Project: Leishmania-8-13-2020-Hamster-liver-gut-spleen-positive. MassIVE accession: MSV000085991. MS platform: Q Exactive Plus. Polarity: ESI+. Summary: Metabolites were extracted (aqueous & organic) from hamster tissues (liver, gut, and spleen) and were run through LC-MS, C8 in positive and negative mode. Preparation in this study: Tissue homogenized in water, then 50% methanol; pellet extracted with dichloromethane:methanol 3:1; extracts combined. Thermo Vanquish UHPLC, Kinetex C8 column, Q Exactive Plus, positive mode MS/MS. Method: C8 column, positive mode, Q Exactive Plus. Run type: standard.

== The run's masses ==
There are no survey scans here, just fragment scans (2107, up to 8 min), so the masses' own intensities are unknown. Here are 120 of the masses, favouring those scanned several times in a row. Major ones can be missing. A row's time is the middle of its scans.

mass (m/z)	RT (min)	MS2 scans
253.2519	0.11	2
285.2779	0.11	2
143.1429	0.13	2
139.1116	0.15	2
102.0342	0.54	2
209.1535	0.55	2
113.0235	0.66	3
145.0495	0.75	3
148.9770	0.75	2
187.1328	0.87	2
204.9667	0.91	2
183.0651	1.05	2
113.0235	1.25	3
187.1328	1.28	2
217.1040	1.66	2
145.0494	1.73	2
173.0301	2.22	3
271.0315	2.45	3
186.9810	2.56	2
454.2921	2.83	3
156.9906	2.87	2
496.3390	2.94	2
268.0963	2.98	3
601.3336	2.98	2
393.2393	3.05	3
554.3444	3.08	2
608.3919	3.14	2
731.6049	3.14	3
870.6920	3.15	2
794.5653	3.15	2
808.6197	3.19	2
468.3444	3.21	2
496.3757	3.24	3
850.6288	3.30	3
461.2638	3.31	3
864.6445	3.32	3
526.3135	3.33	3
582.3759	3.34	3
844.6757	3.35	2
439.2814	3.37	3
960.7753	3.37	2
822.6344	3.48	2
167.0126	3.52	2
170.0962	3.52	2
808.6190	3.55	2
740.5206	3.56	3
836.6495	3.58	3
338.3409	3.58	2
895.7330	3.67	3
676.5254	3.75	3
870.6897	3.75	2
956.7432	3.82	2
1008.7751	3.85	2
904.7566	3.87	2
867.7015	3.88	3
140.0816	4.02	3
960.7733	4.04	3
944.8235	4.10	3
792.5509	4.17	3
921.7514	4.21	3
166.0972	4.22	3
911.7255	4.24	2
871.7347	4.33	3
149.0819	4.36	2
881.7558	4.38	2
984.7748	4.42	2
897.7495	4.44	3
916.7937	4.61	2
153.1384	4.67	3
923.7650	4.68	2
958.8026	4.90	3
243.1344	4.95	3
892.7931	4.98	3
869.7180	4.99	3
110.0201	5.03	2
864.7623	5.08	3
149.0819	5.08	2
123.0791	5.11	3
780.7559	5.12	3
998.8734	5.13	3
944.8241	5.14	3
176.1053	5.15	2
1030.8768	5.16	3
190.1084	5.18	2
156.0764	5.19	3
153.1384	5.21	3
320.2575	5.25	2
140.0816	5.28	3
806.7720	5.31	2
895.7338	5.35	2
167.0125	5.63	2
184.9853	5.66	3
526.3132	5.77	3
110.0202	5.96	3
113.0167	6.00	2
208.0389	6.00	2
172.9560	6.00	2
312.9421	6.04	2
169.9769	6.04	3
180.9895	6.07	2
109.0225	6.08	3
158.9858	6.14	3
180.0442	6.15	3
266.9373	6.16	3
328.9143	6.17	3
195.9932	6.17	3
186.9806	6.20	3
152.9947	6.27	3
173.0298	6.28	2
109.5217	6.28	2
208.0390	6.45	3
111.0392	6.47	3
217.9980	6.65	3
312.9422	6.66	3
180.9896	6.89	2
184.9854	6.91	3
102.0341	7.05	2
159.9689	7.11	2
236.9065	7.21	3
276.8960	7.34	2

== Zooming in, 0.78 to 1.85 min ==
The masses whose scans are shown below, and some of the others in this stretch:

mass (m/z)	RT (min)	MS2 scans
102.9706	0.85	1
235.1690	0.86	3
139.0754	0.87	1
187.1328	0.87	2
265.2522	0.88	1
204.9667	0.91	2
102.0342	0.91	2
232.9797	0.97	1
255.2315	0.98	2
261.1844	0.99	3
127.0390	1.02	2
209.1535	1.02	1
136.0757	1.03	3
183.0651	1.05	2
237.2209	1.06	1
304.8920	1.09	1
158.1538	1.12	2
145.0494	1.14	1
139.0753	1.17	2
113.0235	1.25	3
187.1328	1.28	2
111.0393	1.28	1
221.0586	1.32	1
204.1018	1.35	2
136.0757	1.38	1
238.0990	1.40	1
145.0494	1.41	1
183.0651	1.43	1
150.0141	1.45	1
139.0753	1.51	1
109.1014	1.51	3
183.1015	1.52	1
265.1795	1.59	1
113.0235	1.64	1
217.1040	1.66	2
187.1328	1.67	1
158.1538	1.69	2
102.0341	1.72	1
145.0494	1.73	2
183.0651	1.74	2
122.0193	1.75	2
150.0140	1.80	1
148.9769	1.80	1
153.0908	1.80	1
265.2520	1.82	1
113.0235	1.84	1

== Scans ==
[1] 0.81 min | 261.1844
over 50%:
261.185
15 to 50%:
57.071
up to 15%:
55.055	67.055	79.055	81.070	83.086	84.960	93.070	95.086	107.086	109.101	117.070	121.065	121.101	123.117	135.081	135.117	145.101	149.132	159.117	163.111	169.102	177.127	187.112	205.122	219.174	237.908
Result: Ion formula C17H25O2+; adduct and structure open.
Peak formulas, by exact mass: 55.055 = C4H7+ | 57.071 = C4H9+ | 67.055 = C5H7+ (loss of C12H18O2) | 79.055 = C6H7+ (loss of C11H18O2) | 81.070 = C6H9+ (loss of C11H16O2) | 93.070 = C7H9+ (loss of C10H16O2) | 95.086 = C7H11+ (loss of C10H14O2) | 107.086 = C8H11+ (loss of C9H14O2) | 109.101 = C8H13+ (loss of C9H12O2) | 121.065 = C8H9O+ (loss of C9H16O) | 121.101 = C9H13+ (loss of C8H12O2) | 135.081 = C9H11O+ (loss of C8H14O) | 135.117 = C10H15+ (loss of C7H10O2) | 145.101 = C11H13+ (loss of C6H12O2) | 149.132 = C11H17+ (loss of C6H8O2) | 159.117 = C12H15+ (loss of C5H10O2) | 163.111 = C11H15O+ (loss of C6H10O) | 177.127 = C12H17O+ (loss of C5H8O) | 205.122 = C13H17O2+ (loss of C4H8) | 261.185 = precursor

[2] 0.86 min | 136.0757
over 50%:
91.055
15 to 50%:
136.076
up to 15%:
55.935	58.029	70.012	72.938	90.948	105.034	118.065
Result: Ion formula C8H10NO+; adduct and structure open. Likely class: Benzene and substituted derivatives.
Peak formulas, by exact mass: 91.055 = C7H7+ (loss of CH3NO) | 136.076 = precursor

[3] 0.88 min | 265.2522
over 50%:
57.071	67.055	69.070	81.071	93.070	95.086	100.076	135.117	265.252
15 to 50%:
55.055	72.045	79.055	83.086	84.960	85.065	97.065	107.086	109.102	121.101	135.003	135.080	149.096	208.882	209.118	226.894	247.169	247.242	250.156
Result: Ion formula C18H33O+; adduct and structure open.
Peak formulas, by exact mass: 55.055 = C4H7+ | 57.071 = C4H9+ | 67.055 = C5H7+ (loss of C13H26O) | 69.070 = C5H9+ (loss of C13H24O) | 79.055 = C6H7+ (loss of C12H26O) | 81.071 = C6H9+ (loss of C12H24O) | 83.086 = C6H11+ (loss of C12H22O) | 85.065 = C5H9O+ (loss of C13H24) | 93.070 = C7H9+ (loss of C11H24O) | 95.086 = C7H11+ (loss of C11H22O) | 97.065 = C6H9O+ (loss of C12H24) | 107.086 = C8H11+ (loss of C10H22O) | 109.102 = C8H13+ (loss of C10H20O) | 121.101 = C9H13+ (loss of C9H20O) | 135.117 = C10H15+ (loss of C8H18O) | 247.242 = C18H31+ (loss of H2O) | 265.252 = precursor

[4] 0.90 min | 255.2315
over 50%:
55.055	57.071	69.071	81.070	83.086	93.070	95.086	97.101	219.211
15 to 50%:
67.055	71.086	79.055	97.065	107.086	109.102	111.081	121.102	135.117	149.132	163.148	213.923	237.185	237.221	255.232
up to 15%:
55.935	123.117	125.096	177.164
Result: Ion formula C16H31O2+; adduct and structure open.
Peak formulas, by exact mass: 55.055 = C4H7+ | 57.071 = C4H9+ (loss of C12H22O2) | 67.055 = C5H7+ (loss of C11H24O2) | 69.071 = C5H9+ (loss of C11H22O2) | 71.086 = C5H11+ (loss of C11H20O2) | 79.055 = C6H7+ | 81.070 = C6H9+ (loss of C10H22O2) | 83.086 = C6H11+ (loss of C10H20O2) | 93.070 = C7H9+ | 95.086 = C7H11+ (loss of C9H20O2) | 97.065 = C6H9O+ (loss of C10H22O) | 97.101 = C7H13+ (loss of C9H18O2) | 107.086 = C8H11+ | 109.102 = C8H13+ (loss of C8H18O2) | 111.081 = C7H11O+ (loss of C9H20O) | 121.102 = C9H13+ | 123.117 = C9H15+ (loss of C7H16O2) | 125.096 = C8H13O+ (loss of C8H18O) | 135.117 = C10H15+ | 177.164 = C13H21+ | 219.211 = C16H27+ (loss of 2 H2O) | 255.232 = precursor

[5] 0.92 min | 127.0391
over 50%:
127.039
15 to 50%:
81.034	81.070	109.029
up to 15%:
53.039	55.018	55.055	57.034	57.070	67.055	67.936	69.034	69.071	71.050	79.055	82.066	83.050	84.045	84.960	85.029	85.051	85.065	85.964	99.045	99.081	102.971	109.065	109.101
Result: Ion formula C6H7O3+; adduct and structure open.
Peak formulas, by exact mass: 53.039 = C4H5+ (loss of C2H2O3) | 55.018 = C3H3O+ (loss of C3H4O2) | 57.034 = C3H5O+ (loss of C3H2O2) | 71.050 = C4H7O+ (loss of C2O2) | 81.034 = C5H5O+ (loss of CH2O2) | 85.029 = C4H5O2+ (loss of C2H2O) | 99.045 = C5H7O2+ (loss of CO) | 109.029 = C6H5O2+ (loss of H2O) | 127.039 = precursor

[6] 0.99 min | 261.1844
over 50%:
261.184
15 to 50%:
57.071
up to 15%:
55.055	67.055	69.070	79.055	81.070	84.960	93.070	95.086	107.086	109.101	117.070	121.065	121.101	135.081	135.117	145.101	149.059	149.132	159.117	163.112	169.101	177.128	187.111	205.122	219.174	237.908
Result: Ion formula C17H25O2+; adduct and structure open.
Peak formulas, by exact mass: 55.055 = C4H7+ | 57.071 = C4H9+ | 67.055 = C5H7+ (loss of C12H18O2) | 69.070 = C5H9+ (loss of C12H16O2) | 79.055 = C6H7+ (loss of C11H18O2) | 81.070 = C6H9+ (loss of C11H16O2) | 93.070 = C7H9+ (loss of C10H16O2) | 95.086 = C7H11+ (loss of C10H14O2) | 107.086 = C8H11+ (loss of C9H14O2) | 109.101 = C8H13+ (loss of C9H12O2) | 121.065 = C8H9O+ (loss of C9H16O) | 121.101 = C9H13+ (loss of C8H12O2) | 135.081 = C9H11O+ (loss of C8H14O) | 135.117 = C10H15+ (loss of C7H10O2) | 145.101 = C11H13+ (loss of C6H12O2) | 149.059 = C9H9O2+ (loss of C8H16) | 149.132 = C11H17+ (loss of C6H8O2) | 159.117 = C12H15+ (loss of C5H10O2) | 163.112 = C11H15O+ (loss of C6H10O) | 177.128 = C12H17O+ (loss of C5H8O) | 205.122 = C13H17O2+ (loss of C4H8) | 261.184 = precursor

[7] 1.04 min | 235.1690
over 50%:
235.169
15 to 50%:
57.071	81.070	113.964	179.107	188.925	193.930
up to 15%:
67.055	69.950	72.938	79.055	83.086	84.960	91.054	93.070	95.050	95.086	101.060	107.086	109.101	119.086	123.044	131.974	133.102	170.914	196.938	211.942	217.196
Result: Likely formula C15H22O2 ([M+H]+, ion C15H23O2+).
Peak formulas, by exact mass: 57.071 = C4H9+ (loss of C11H14O2) | 67.055 = C5H7+ (loss of C10H16O2) | 79.055 = C6H7+ (loss of C9H16O2) | 81.070 = C6H9+ (loss of C9H14O2) | 83.086 = C6H11+ (loss of C9H12O2) | 91.054 = C7H7+ (loss of C8H16O2) | 93.070 = C7H9+ (loss of C8H14O2) | 95.050 = C6H7O+ (loss of C9H16O) | 95.086 = C7H11+ (loss of C8H12O2) | 101.060 = C5H9O2+ (loss of C10H14) | 107.086 = C8H11+ (loss of C7H12O2) | 109.101 = C8H13+ (loss of C7H10O2) | 119.086 = C9H11+ (loss of C6H12O2) | 123.044 = C7H7O2+ (loss of C8H16) | 133.102 = C10H13+ (loss of C5H10O2) | 179.107 = C11H15O2+ (loss of C4H8) | 235.169 = precursor
Ranked candidates for C15H22O2 [M+H]+: 3,5-Ditert-butyl-4-hydroxybenzaldehyde, CC(C)(C)c1cc(C=O)cc(C(C)(C)C)c1O, p=13% | 3,5-Di-tert-butylsalicylaldehyde, CC(C)(C)c1cc(C=O)c(O)c(C(C)(C)C)c1, p=13% | 3,5-Di-tert-butylbenzoic acid, CC(C)(C)c1cc(C(=O)O)cc(C(C)(C)C)c1, p=6% | none of these, p=68%

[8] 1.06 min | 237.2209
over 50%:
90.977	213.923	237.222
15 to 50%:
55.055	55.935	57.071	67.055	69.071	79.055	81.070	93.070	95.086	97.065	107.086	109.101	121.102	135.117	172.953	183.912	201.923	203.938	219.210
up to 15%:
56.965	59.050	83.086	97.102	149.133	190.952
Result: Ion formula C16H29O+; adduct and structure open.
Peak formulas, by exact mass: 55.055 = C4H7+ (loss of C12H22O) | 57.071 = C4H9+ (loss of C12H20O) | 59.050 = C3H7O+ (loss of C13H22) | 67.055 = C5H7+ (loss of C11H22O) | 69.071 = C5H9+ (loss of C11H20O) | 79.055 = C6H7+ (loss of C10H22O) | 81.070 = C6H9+ (loss of C10H20O) | 83.086 = C6H11+ (loss of C10H18O) | 93.070 = C7H9+ (loss of C9H20O) | 95.086 = C7H11+ (loss of C9H18O) | 97.065 = C6H9O+ (loss of C10H20) | 97.102 = C7H13+ (loss of C9H16O) | 107.086 = C8H11+ (loss of C8H18O) | 109.101 = C8H13+ (loss of C8H16O) | 121.102 = C9H13+ (loss of C7H16O) | 135.117 = C10H15+ (loss of C6H14O) | 149.133 = C11H17+ (loss of C5H12O) | 219.210 = C16H27+ (loss of H2O) | 237.222 = precursor

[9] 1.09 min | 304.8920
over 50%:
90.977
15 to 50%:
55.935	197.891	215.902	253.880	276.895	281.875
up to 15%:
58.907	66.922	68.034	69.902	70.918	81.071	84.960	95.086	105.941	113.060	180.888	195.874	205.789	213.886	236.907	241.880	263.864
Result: Likely inorganic or metal-containing ion.

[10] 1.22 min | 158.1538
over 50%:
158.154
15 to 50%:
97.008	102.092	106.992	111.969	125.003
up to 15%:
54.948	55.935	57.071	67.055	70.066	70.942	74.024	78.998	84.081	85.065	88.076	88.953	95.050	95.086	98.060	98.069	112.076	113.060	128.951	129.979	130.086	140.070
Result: Best ion formula, uncertain: C9H20NO+.

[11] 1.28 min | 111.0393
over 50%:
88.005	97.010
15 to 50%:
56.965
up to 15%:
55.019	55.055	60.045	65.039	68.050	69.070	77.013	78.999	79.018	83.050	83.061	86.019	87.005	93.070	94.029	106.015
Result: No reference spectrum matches. Formula: undetermined. Small ions: 60.045 C2H6NO+.

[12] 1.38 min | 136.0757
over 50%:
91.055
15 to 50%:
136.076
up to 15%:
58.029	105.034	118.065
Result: Ion formula C8H10NO+; adduct and structure open. Likely class: Benzene and substituted derivatives.
Peak formulas, by exact mass: 91.055 = C7H7+ (loss of CH3NO) | 118.065 = C8H8N+ (loss of H2O) | 136.076 = precursor

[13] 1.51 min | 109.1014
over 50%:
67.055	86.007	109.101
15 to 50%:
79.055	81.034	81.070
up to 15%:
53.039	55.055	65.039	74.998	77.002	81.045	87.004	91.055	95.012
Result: Ion formula C8H13+; adduct and structure open.
Peak formulas, by exact mass: 53.039 = C4H5+ (loss of C4H8) | 55.055 = C4H7+ (loss of C4H6) | 65.039 = C5H5+ (loss of C3H8) | 67.055 = C5H7+ (loss of C3H6) | 79.055 = C6H7+ (loss of C2H6) | 81.070 = C6H9+ (loss of C2H4) | 109.101 = precursor

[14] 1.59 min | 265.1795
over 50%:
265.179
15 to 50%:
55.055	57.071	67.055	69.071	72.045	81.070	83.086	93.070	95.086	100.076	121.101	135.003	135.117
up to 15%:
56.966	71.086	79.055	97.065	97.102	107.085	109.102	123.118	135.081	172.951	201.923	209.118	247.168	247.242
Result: Best ion formula, uncertain: C16H25O3+. The call may need more than this one scan.
Peak formulas, by exact mass: 55.055 = C4H7+ | 57.071 = C4H9+ | 67.055 = C5H7+ (loss of C11H18O3) | 69.071 = C5H9+ (loss of C11H16O3) | 71.086 = C5H11+ (loss of C11H14O3) | 79.055 = C6H7+ (loss of C10H18O3) | 81.070 = C6H9+ (loss of C10H16O3) | 83.086 = C6H11+ (loss of C10H14O3) | 93.070 = C7H9+ (loss of C9H16O3) | 95.086 = C7H11+ (loss of C9H14O3) | 97.065 = C6H9O+ (loss of C10H16O2) | 97.102 = C7H13+ (loss of C9H12O3) | 107.085 = C8H11+ (loss of C8H14O3) | 109.102 = C8H13+ (loss of C8H12O3) | 121.101 = C9H13+ (loss of C7H12O3) | 123.118 = C9H15+ (loss of C7H10O3) | 135.081 = C9H11O+ (loss of C7H14O2) | 135.117 = C10H15+ (loss of C6H10O3) | 209.118 = C12H17O3+ (loss of C4H8) | 265.179 = precursor

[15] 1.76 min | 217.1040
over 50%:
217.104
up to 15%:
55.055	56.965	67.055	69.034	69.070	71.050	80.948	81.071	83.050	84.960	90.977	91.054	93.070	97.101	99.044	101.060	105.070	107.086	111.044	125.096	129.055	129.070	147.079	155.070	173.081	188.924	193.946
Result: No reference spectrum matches. Formula: undetermined. Small ions: 129.070 C10H9+, 107.086 C8H11+, 105.070 C8H9+, 93.070 C7H9+, 91.054 C7H7+, 81.071 C6H9+, 67.055 C5H7+, 55.055 C4H7+. Possible markers: 91.054 (benzyl or tropylium).

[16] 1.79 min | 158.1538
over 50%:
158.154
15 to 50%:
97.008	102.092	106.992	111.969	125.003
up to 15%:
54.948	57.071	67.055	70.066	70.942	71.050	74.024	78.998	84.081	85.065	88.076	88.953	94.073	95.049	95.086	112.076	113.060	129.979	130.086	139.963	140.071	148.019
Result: Likely formula C9H19NO ([M+H]+, ion C9H20NO+).

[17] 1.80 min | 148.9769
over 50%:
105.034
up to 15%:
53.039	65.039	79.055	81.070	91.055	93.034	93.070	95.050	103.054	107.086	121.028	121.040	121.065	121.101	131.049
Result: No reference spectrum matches. Formula: undetermined.

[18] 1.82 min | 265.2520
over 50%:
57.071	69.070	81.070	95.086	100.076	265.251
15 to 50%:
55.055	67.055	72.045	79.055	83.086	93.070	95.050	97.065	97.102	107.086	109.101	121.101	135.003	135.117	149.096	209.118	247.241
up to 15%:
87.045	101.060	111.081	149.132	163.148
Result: Ion formula C18H33O+; adduct and structure open.
Peak formulas, by exact mass: 55.055 = C4H7+ | 57.071 = C4H9+ | 67.055 = C5H7+ (loss of C13H26O) | 69.070 = C5H9+ (loss of C13H24O) | 79.055 = C6H7+ (loss of C12H26O) | 81.070 = C6H9+ (loss of C12H24O) | 83.086 = C6H11+ (loss of C12H22O) | 93.070 = C7H9+ (loss of C11H24O) | 95.050 = C6H7O+ (loss of C12H26) | 95.086 = C7H11+ (loss of C11H22O) | 97.065 = C6H9O+ (loss of C12H24) | 97.102 = C7H13+ (loss of C11H20O) | 107.086 = C8H11+ (loss of C10H22O) | 109.101 = C8H13+ (loss of C10H20O) | 111.081 = C7H11O+ (loss of C11H22) | 121.101 = C9H13+ (loss of C9H20O) | 135.117 = C10H15+ (loss of C8H18O) | 149.132 = C11H17+ (loss of C7H16O) | 163.148 = C12H19+ (loss of C6H14O) | 265.251 = precursor

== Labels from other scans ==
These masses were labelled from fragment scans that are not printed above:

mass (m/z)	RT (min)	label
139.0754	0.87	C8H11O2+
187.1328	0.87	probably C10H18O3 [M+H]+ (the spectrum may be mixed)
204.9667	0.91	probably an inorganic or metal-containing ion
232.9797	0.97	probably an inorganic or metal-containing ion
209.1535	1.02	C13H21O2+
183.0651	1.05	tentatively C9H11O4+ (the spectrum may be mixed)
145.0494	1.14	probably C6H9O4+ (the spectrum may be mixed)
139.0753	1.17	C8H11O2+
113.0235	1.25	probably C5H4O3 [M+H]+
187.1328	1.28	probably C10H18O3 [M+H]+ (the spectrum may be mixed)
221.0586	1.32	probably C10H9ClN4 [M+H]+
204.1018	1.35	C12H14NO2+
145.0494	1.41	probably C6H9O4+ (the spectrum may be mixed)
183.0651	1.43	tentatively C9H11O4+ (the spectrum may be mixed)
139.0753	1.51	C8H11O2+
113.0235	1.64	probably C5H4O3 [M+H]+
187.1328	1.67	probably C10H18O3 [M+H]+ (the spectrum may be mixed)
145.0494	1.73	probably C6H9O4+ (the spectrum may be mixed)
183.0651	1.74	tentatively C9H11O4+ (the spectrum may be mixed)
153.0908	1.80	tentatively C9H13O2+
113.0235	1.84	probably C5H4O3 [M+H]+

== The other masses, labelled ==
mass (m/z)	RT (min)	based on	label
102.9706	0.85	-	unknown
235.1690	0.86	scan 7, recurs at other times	probably C15H22O2 [M+H]+ (perhaps background, or a peak's tail)
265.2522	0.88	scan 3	C18H33O+
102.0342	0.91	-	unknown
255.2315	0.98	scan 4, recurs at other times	C16H31O2+ (perhaps background, or a peak's tail)
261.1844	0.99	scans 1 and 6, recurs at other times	C17H25O2+ (perhaps background, or a peak's tail)
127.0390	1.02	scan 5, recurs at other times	C6H7O3+ (perhaps background, or a peak's tail)
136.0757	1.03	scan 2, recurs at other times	C8H10NO+ (perhaps background, or a peak's tail)
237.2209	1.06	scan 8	C16H29O+
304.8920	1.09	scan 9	probably an inorganic or metal-containing ion
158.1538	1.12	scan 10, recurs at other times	tentatively C9H20NO+ (perhaps background, or a peak's tail)
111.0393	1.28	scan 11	unknown
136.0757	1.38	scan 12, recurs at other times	C8H10NO+ (perhaps background, or a peak's tail)
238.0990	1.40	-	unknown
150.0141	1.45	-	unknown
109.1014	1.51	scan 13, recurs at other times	C8H13+ (perhaps background, or a peak's tail)
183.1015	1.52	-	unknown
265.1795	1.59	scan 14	tentatively C16H25O3+
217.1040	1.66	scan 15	unknown
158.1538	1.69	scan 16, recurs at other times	probably C9H19NO [M+H]+ (perhaps background, or a peak's tail)
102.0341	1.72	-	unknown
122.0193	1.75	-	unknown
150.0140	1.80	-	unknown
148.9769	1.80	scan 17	unknown
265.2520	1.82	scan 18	C18H33O+